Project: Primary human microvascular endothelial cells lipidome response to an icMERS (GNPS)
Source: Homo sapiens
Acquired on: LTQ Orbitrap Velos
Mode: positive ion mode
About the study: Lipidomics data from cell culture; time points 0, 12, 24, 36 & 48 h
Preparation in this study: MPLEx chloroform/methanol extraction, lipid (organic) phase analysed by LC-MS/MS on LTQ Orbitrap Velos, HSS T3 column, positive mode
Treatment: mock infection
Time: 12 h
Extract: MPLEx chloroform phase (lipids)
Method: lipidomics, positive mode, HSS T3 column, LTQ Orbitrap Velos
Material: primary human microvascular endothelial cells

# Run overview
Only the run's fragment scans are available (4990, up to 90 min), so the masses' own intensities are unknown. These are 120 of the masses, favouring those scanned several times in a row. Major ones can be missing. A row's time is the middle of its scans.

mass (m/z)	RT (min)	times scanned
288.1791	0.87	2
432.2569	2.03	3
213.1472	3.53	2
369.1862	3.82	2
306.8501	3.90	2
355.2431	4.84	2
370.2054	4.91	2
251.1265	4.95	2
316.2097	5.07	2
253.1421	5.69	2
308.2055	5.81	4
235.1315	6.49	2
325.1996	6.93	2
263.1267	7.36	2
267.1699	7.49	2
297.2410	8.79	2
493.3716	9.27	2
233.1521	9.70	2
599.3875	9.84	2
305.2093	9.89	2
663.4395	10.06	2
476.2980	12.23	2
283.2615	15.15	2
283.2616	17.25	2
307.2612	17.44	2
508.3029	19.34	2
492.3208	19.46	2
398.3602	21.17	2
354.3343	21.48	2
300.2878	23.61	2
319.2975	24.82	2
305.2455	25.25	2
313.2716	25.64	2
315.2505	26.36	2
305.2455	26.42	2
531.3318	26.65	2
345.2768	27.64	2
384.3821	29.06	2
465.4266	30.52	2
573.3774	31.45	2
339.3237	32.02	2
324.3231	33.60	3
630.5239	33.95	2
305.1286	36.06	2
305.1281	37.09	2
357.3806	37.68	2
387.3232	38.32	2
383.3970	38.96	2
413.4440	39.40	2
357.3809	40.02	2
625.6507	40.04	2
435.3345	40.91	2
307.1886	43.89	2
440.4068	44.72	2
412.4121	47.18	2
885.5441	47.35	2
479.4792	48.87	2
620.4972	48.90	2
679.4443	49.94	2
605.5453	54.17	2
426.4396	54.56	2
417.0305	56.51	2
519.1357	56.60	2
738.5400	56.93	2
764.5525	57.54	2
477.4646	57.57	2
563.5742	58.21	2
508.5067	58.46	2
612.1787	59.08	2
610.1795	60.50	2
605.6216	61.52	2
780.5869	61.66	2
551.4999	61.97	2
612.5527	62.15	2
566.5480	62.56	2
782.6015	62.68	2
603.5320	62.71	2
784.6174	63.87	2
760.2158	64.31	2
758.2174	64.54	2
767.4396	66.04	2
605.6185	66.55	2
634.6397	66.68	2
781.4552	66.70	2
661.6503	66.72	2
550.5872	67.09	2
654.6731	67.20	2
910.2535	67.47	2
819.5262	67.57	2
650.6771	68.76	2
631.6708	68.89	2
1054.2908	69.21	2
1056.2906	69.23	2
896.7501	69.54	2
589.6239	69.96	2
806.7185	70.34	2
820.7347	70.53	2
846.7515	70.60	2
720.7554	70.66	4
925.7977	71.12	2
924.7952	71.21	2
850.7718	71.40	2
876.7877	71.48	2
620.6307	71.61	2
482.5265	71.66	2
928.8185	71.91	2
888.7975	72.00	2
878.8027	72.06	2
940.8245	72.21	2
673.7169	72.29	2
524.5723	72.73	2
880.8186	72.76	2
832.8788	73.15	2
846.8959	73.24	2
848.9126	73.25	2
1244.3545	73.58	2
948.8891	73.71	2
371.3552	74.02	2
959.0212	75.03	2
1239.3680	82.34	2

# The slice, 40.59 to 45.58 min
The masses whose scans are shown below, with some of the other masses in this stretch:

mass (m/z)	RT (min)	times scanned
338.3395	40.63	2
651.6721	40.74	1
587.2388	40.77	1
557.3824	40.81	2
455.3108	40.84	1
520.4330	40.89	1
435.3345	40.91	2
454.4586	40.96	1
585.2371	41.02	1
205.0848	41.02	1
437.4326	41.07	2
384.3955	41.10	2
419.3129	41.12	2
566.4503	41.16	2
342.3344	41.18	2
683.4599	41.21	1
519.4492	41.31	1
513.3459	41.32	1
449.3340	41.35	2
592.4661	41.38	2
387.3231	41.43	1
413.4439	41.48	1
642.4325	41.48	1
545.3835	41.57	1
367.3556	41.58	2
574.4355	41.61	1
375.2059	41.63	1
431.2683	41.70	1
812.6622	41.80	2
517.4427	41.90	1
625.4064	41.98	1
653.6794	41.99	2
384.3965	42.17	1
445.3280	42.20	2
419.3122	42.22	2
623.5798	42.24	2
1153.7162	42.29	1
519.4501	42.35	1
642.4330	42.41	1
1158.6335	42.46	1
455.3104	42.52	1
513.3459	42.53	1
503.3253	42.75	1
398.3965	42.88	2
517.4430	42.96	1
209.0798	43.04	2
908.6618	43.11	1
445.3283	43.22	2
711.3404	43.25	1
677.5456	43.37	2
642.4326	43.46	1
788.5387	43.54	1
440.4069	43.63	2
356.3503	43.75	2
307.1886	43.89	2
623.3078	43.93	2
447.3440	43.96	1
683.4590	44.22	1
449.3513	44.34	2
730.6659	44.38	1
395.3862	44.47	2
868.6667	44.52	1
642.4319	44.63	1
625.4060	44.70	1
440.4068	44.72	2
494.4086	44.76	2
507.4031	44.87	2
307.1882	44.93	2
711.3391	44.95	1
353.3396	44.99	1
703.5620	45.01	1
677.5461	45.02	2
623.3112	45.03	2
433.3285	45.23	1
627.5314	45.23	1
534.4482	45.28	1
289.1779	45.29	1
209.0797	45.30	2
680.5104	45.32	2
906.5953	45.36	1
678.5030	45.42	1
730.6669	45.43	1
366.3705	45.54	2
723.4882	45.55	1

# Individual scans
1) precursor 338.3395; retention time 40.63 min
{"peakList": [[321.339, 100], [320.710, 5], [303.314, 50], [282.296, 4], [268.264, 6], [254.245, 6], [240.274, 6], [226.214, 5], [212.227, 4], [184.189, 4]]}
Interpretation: Ion formula probably C22H44NO+.

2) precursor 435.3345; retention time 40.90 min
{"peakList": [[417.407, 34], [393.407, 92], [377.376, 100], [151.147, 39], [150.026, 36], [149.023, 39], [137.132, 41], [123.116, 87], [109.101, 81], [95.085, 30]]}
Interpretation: Fragments with one fitting formula: 151.147 C11H19+, 137.132 C10H17+, 123.116 C9H15+, 109.101 C8H13+, 95.085 C7H11+. No confident formula. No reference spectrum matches.

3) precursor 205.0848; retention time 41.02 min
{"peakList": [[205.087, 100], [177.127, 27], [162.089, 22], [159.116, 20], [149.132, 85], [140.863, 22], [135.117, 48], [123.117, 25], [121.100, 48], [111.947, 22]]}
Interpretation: No confident formula. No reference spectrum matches.

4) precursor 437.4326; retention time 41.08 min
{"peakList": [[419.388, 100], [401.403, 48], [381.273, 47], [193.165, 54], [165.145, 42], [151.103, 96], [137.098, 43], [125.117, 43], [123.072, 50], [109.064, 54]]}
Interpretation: Composition C29H57O2+; not identified further. A better scan would help confirm this. Some main peaks are unassigned, so the spectrum may be mixed.

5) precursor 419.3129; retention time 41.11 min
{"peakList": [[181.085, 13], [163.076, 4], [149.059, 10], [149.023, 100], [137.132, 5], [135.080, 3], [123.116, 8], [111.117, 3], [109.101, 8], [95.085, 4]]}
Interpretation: Likely formula C26H42O4 ([M+H]+, ion C26H43O4+). (p = 0.70).
Peak assignments: 109.101 C8H13+; 123.116 C9H15+; 137.132 C10H17+; 149.023 C8H5O3+; 149.059 C9H9O2+; 181.085 C10H13O3+
Structure candidates for C26H42O4 [M+H]+, most likely first: CCCCCCCCCCCCCCCC(=O)Oc1ccc(C=CCO)cc1OC (in silico) 0.06; CCCCCCCCCCCCCCCC(=O)OCC=Cc1ccc(O)c(OC)c1 0.05; something else 0.89

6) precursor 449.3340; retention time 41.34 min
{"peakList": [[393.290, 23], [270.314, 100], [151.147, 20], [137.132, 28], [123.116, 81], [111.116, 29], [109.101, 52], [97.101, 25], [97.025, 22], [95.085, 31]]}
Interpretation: Candidate ion formulas, none certain: C26H45N2O4+, score 0.66. The first would be C26H44N2O4 as [M+H]+. Assuming C26H45N2O4+: assigned product ions: 270.314 C18H40N+, 151.147 C11H19+, 137.132 C10H17+, 123.116 C9H15+, 111.116 C8H15+, 109.101 C8H13+, 97.101 C7H13+, 95.085 C7H11+. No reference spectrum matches.

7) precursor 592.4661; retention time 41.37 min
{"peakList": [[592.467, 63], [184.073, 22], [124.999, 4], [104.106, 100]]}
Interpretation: Lipid LPC O-24:1 (C32H66NO6P, [M+H]+); chains and positions are not fixed. (p = 0.94).
Peak assignments: 104.106 C5H14NO+; 124.999 C2H6O4P+; 184.073 C5H15NO4P+; 592.467 C32H67NO6P+ (precursor)

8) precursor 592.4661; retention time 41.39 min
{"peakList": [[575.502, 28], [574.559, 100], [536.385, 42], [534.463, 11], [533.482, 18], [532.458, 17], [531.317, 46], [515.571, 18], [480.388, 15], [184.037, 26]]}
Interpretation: Composition C32H67NO6P+; not identified further. A better scan would help confirm this.

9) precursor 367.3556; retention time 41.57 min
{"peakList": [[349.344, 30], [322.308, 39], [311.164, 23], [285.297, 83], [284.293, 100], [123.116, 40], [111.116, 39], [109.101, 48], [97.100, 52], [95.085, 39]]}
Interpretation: Likely formula C24H46O2 ([M+H]+, ion C24H47O2+). (p = 0.74).
Peak assignments: 95.085 C7H11+; 97.100 C7H13+; 109.101 C8H13+; 111.116 C8H15+; 123.116 C9H15+; 349.344 C24H45O+ loss of H2O

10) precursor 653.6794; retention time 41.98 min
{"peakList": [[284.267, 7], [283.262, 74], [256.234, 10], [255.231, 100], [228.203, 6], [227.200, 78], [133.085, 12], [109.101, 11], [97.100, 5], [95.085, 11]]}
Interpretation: Fragments with one fitting formula: 133.085 C6H13O3+, 109.101 C8H13+, 97.100 C7H13+, 95.085 C7H11+. Candidate ion formulas, none certain: C43H89O3+, score 0.44. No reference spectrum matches.

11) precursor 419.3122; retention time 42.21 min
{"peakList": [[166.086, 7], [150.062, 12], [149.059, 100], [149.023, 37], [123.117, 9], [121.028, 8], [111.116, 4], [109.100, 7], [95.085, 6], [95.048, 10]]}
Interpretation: Likely formula C26H42O4 ([M+H]+, ion C26H43O4+). (p = 0.90).
Peak assignments: 95.048 C6H7O+; 95.085 C7H11+; 109.100 C8H13+; 121.028 C7H5O2+; 123.117 C9H15+; 149.023 C8H5O3+; 149.059 C9H9O2+

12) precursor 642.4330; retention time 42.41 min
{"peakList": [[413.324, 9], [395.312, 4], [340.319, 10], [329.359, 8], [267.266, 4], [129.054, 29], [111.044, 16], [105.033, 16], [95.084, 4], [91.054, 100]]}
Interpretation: Likely formula C38H56O7 ([M+NH4]+, ion C38H60NO7+). (p = 0.95).
Peak assignments: 91.054 C7H7+; 95.084 C7H11+; 105.033 C7H5O+; 111.044 C6H7O2+; 129.054 C6H9O3+; 340.319 C21H42NO2+; 413.324 C24H45O5+
Structure candidates for C38H56O7 [M+NH4]+, most likely first: CCCCCCCCCCCCCCCCCC(=O)OCC(O)C1OC(c2ccccc2)OC2COC(c3ccccc3)OC21 0.12; CC(C)CCCCCCCCCCCCCCC(=O)OCC(O)C1OC(c2ccccc2)OC2COC(c3ccccc3)OC21 0.04; something else 0.84

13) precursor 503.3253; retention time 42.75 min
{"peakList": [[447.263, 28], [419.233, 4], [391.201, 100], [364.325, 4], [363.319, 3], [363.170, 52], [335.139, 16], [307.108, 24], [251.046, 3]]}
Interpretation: Tentatively bis(2,4-ditert-butylphenyl) ethyl phosphate, CCOP(=O)(Oc1ccc(C(C)(C)C)cc1C(C)(C)C)Oc1ccc(C(C)(C)C)cc1C(C)(C)C (C30H47O4P, [M+H]+). (p = 0.65).
Peak assignments: 307.108 C16H20O4P+; 335.139 C18H24O4P+; 363.170 C20H28O4P+; 391.201 C22H32O4P+; 447.263 C26H40O4P+ loss of C4H8
Structure candidates for C30H47O4P [M+H]+, most likely first: bis(2,4-ditert-butylphenyl) ethyl phosphate, CCOP(=O)(Oc1ccc(C(C)(C)C)cc1C(C)(C)C)Oc1ccc(C(C)(C)C)cc1C(C)(C)C 0.65; something else 0.35

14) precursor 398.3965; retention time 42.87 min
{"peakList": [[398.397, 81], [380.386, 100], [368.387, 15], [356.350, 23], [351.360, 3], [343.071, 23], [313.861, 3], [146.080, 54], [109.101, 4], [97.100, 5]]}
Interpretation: Ion formula probably C25H52NO2+. (p = 0.57).
Peak assignments: 97.100 C7H13+; 356.350 C22H46NO2+ loss of C3H6; 368.387 C24H50NO+ loss of CH2O; 380.386 C25H50NO+ loss of H2O; 398.397 C25H52NO2+ (precursor)

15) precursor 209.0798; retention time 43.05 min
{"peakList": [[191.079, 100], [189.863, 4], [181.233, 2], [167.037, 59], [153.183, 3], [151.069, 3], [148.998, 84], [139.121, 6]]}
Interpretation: Ion formula probably C11H13O4+. A better scan would help confirm this. Some main peaks are unassigned, so the spectrum may be mixed.

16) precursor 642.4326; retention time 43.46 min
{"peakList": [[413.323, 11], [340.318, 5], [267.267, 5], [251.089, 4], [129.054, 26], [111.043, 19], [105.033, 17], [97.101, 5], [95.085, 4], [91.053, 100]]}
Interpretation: Likely formula C38H56O7 ([M+NH4]+, ion C38H60NO7+). (p = 0.95).
Peak assignments: 91.053 C7H7+; 95.085 C7H11+; 97.101 C7H13+; 105.033 C7H5O+; 111.043 C6H7O2+; 129.054 C6H9O3+; 251.089 C13H15O5+; 267.267 C18H35O+; 340.318 C21H42NO2+; 413.323 C24H45O5+
Structure candidates for C38H56O7 [M+NH4]+, most likely first: CCCCCCCCCCCCCCCCCC(=O)OCC(O)C1OC(c2ccccc2)OC2COC(c3ccccc3)OC21 0.12; CC(C)CCCCCCCCCCCCCCC(=O)OCC(O)C1OC(c2ccccc2)OC2COC(c3ccccc3)OC21 0.04; something else 0.84

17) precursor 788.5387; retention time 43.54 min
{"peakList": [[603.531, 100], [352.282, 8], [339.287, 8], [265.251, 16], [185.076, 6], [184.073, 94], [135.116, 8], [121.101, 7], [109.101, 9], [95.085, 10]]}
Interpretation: PS 36:2, C42H78NO10P, [M+H]+; phosphatidylserine by its class-specific fragments. Only the total of carbons and double bonds is known.
Peak assignments: 95.085 C7H11+; 109.101 C8H13+; 121.101 C9H13+; 135.116 C10H15+; 265.251 C18H33O+; 339.287 C21H39O3+; 352.282 C21H38NO3+; 603.531 C39H71O4+

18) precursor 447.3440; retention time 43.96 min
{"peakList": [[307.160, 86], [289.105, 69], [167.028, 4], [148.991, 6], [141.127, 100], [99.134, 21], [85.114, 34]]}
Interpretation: Ion formula probably C28H47O4+. Some main peaks are unassigned, so the spectrum may be mixed.

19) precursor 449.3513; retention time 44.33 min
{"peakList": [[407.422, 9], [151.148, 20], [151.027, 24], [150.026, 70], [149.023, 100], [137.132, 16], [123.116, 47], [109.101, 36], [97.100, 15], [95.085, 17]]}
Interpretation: Fragments with one fitting formula: 151.148 C11H19+, 137.132 C10H17+, 123.116 C9H15+, 109.101 C8H13+, 97.100 C7H13+, 95.085 C7H11+. No confident formula. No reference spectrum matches.

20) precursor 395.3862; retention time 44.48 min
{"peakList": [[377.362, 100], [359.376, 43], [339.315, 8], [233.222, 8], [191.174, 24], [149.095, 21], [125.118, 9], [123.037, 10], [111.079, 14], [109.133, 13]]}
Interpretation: Composition C26H51O2+; not identified further. A better scan would help confirm this. Some main peaks are unassigned, so the spectrum may be mixed.

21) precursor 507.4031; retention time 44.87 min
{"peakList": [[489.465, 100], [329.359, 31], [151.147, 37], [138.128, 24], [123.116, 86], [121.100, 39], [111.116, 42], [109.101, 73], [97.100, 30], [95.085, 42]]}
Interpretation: Fragments with one fitting formula: 151.147 C11H19+, 123.116 C9H15+, 121.100 C9H13+, 111.116 C8H15+, 109.101 C8H13+, 97.100 C7H13+, 95.085 C7H11+. No confident formula. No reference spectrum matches.

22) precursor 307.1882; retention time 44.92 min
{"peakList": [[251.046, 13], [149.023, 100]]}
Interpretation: Likely formula C18H26O4 ([M+H]+, ion C18H27O4+). (p = 1.00). Class: Benzene and substituted derivatives.
Peak assignments: 149.023 C8H5O3+

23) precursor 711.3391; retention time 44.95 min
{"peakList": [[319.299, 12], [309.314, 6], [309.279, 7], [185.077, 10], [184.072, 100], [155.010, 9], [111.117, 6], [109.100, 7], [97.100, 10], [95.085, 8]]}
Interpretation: Fragments with one fitting formula: 111.117 C8H15+, 97.100 C7H13+, 95.085 C7H11+. No confident formula. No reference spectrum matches.

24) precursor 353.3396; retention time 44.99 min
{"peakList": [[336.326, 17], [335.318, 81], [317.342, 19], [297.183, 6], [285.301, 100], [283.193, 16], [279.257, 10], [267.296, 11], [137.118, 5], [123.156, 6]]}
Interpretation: Composition C23H45O2+; not identified further. A better scan would help confirm this.

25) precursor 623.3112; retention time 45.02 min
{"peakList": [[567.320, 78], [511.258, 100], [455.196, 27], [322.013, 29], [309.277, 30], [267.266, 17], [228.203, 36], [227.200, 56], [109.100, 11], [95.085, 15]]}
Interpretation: Fragments with one fitting formula: 109.100 C8H13+, 95.085 C7H11+. No confident formula. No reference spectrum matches.

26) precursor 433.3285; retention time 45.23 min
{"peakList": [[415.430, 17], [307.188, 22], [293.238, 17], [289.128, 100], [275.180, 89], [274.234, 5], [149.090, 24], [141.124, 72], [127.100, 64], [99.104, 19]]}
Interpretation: Ion formula probably C27H45O4+. Some main peaks are unassigned, so the spectrum may be mixed.

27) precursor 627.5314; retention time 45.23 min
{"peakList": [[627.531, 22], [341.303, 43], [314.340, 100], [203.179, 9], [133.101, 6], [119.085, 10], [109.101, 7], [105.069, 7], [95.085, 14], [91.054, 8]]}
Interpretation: Composition C41H71O4+; not identified further. Some main peaks are unassigned, so the spectrum may be mixed.

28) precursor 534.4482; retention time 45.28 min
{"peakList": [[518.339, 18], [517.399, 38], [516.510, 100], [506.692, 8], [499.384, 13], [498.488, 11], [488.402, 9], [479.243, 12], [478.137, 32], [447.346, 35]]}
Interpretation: Ion formula probably C33H60NO4+. A better scan would help confirm this. Some main peaks are unassigned, so the spectrum may be mixed.

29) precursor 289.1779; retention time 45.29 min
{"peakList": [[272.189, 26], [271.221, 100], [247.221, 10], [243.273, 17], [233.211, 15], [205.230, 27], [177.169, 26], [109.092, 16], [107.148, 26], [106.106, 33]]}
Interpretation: Ion formula probably C18H25O3+. A better scan would help confirm this. Some main peaks are unassigned, so the spectrum may be mixed.

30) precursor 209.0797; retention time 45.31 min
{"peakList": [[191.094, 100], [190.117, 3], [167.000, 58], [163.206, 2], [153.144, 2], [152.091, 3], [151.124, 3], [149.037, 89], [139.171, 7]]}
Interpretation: Ion formula probably C11H13O4+. A better scan would help confirm this. Some main peaks are unassigned, so the spectrum may be mixed.

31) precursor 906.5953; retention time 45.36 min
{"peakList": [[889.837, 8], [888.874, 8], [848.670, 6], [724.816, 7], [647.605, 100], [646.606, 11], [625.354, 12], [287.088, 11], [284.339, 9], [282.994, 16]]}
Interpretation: Ion formula probably C47H87NO13P+. The selected precursor is its M+2 isotope peak.

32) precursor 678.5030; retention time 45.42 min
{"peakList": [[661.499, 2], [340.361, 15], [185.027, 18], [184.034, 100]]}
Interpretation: Ion formula probably C36H73NO8P+. A better scan would help confirm this.

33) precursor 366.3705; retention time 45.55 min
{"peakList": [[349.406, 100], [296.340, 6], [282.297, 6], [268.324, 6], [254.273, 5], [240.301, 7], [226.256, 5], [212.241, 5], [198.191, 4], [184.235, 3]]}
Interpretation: Composition C24H48NO+; not identified further. A better scan would help confirm this. Some main peaks are unassigned, so the spectrum may be mixed.

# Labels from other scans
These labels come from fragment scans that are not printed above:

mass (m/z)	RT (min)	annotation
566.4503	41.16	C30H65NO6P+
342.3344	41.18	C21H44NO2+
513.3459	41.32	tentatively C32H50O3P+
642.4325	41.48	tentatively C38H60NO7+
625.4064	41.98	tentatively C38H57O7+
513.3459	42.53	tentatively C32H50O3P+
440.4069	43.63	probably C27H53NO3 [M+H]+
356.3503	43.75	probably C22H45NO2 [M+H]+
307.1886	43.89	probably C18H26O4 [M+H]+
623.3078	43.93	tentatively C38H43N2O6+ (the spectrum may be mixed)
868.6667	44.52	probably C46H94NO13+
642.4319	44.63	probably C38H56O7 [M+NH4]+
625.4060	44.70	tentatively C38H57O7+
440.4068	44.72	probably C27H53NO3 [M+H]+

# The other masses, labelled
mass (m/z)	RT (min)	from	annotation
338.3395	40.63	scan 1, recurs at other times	tentatively C22H44NO+ (perhaps background, or a peak's tail)
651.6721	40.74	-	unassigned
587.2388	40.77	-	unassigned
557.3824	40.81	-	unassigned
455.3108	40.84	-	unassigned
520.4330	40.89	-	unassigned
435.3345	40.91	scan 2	unassigned
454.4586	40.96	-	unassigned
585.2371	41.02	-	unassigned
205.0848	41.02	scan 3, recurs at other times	unassigned (perhaps background, or a peak's tail)
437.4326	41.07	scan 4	probably C29H57O2+ (the spectrum may be mixed)
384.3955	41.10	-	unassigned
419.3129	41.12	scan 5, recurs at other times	probably C26H42O4 [M+H]+ (perhaps background, or a peak's tail)
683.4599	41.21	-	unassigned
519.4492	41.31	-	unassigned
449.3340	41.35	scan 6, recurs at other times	unassigned (perhaps background, or a peak's tail)
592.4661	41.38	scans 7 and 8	LPC O-24:1, C32H66NO6P [M+H]+
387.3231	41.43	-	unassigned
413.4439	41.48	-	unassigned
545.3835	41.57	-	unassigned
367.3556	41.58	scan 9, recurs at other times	probably C24H46O2 [M+H]+ (perhaps background, or a peak's tail)
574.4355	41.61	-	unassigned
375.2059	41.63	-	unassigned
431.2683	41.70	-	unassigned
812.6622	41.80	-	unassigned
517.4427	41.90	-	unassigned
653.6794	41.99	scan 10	unassigned
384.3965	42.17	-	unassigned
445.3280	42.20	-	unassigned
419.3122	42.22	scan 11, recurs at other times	probably C26H42O4 [M+H]+ (perhaps background, or a peak's tail)
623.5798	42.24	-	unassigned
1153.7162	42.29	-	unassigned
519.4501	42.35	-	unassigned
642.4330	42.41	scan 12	probably C38H56O7 [M+NH4]+
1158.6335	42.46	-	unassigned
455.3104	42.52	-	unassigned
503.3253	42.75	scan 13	tentatively bis(2,4-ditert-butylphenyl) ethyl phosphate, C30H47O4P [M+H]+, usually a lab contaminant
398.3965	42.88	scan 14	tentatively C25H52NO2+
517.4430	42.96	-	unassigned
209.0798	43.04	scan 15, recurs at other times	tentatively C11H13O4+ (the spectrum may be mixed) (perhaps background, or a peak's tail)
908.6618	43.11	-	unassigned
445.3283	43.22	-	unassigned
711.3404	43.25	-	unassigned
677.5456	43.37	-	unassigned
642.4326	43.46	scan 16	probably C38H56O7 [M+NH4]+
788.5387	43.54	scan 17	PS 36:2, C42H78NO10P [M+H]+
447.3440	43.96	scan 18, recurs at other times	tentatively C28H47O4+ (the spectrum may be mixed) (perhaps background, or a peak's tail)
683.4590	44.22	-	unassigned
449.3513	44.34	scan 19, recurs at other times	unassigned (perhaps background, or a peak's tail)
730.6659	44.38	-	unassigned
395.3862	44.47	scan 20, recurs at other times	probably C26H51O2+ (the spectrum may be mixed) (perhaps background, or a peak's tail)
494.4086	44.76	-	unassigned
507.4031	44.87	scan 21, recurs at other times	unassigned (perhaps background, or a peak's tail)
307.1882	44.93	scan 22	probably C18H26O4 [M+H]+
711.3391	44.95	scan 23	unassigned
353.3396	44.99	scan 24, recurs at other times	probably C23H45O2+ (perhaps background, or a peak's tail)
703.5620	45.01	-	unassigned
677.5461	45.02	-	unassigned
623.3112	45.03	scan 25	unassigned
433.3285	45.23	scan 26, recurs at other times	tentatively C27H45O4+ (the spectrum may be mixed) (perhaps background, or a peak's tail)
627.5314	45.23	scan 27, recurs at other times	probably C41H71O4+ (the spectrum may be mixed) (perhaps background, or a peak's tail)
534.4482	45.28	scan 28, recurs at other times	tentatively C33H60NO4+ (the spectrum may be mixed) (perhaps background, or a peak's tail)
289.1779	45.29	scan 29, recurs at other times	tentatively C18H25O3+ (the spectrum may be mixed) (perhaps background, or a peak's tail)
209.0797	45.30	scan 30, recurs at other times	tentatively C11H13O4+ (the spectrum may be mixed) (perhaps background, or a peak's tail)
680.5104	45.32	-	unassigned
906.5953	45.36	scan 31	perhaps an isotope peak of C47H87NO13P+
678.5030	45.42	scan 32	tentatively C36H73NO8P+
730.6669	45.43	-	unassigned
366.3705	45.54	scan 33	probably C24H48NO+ (the spectrum may be mixed)
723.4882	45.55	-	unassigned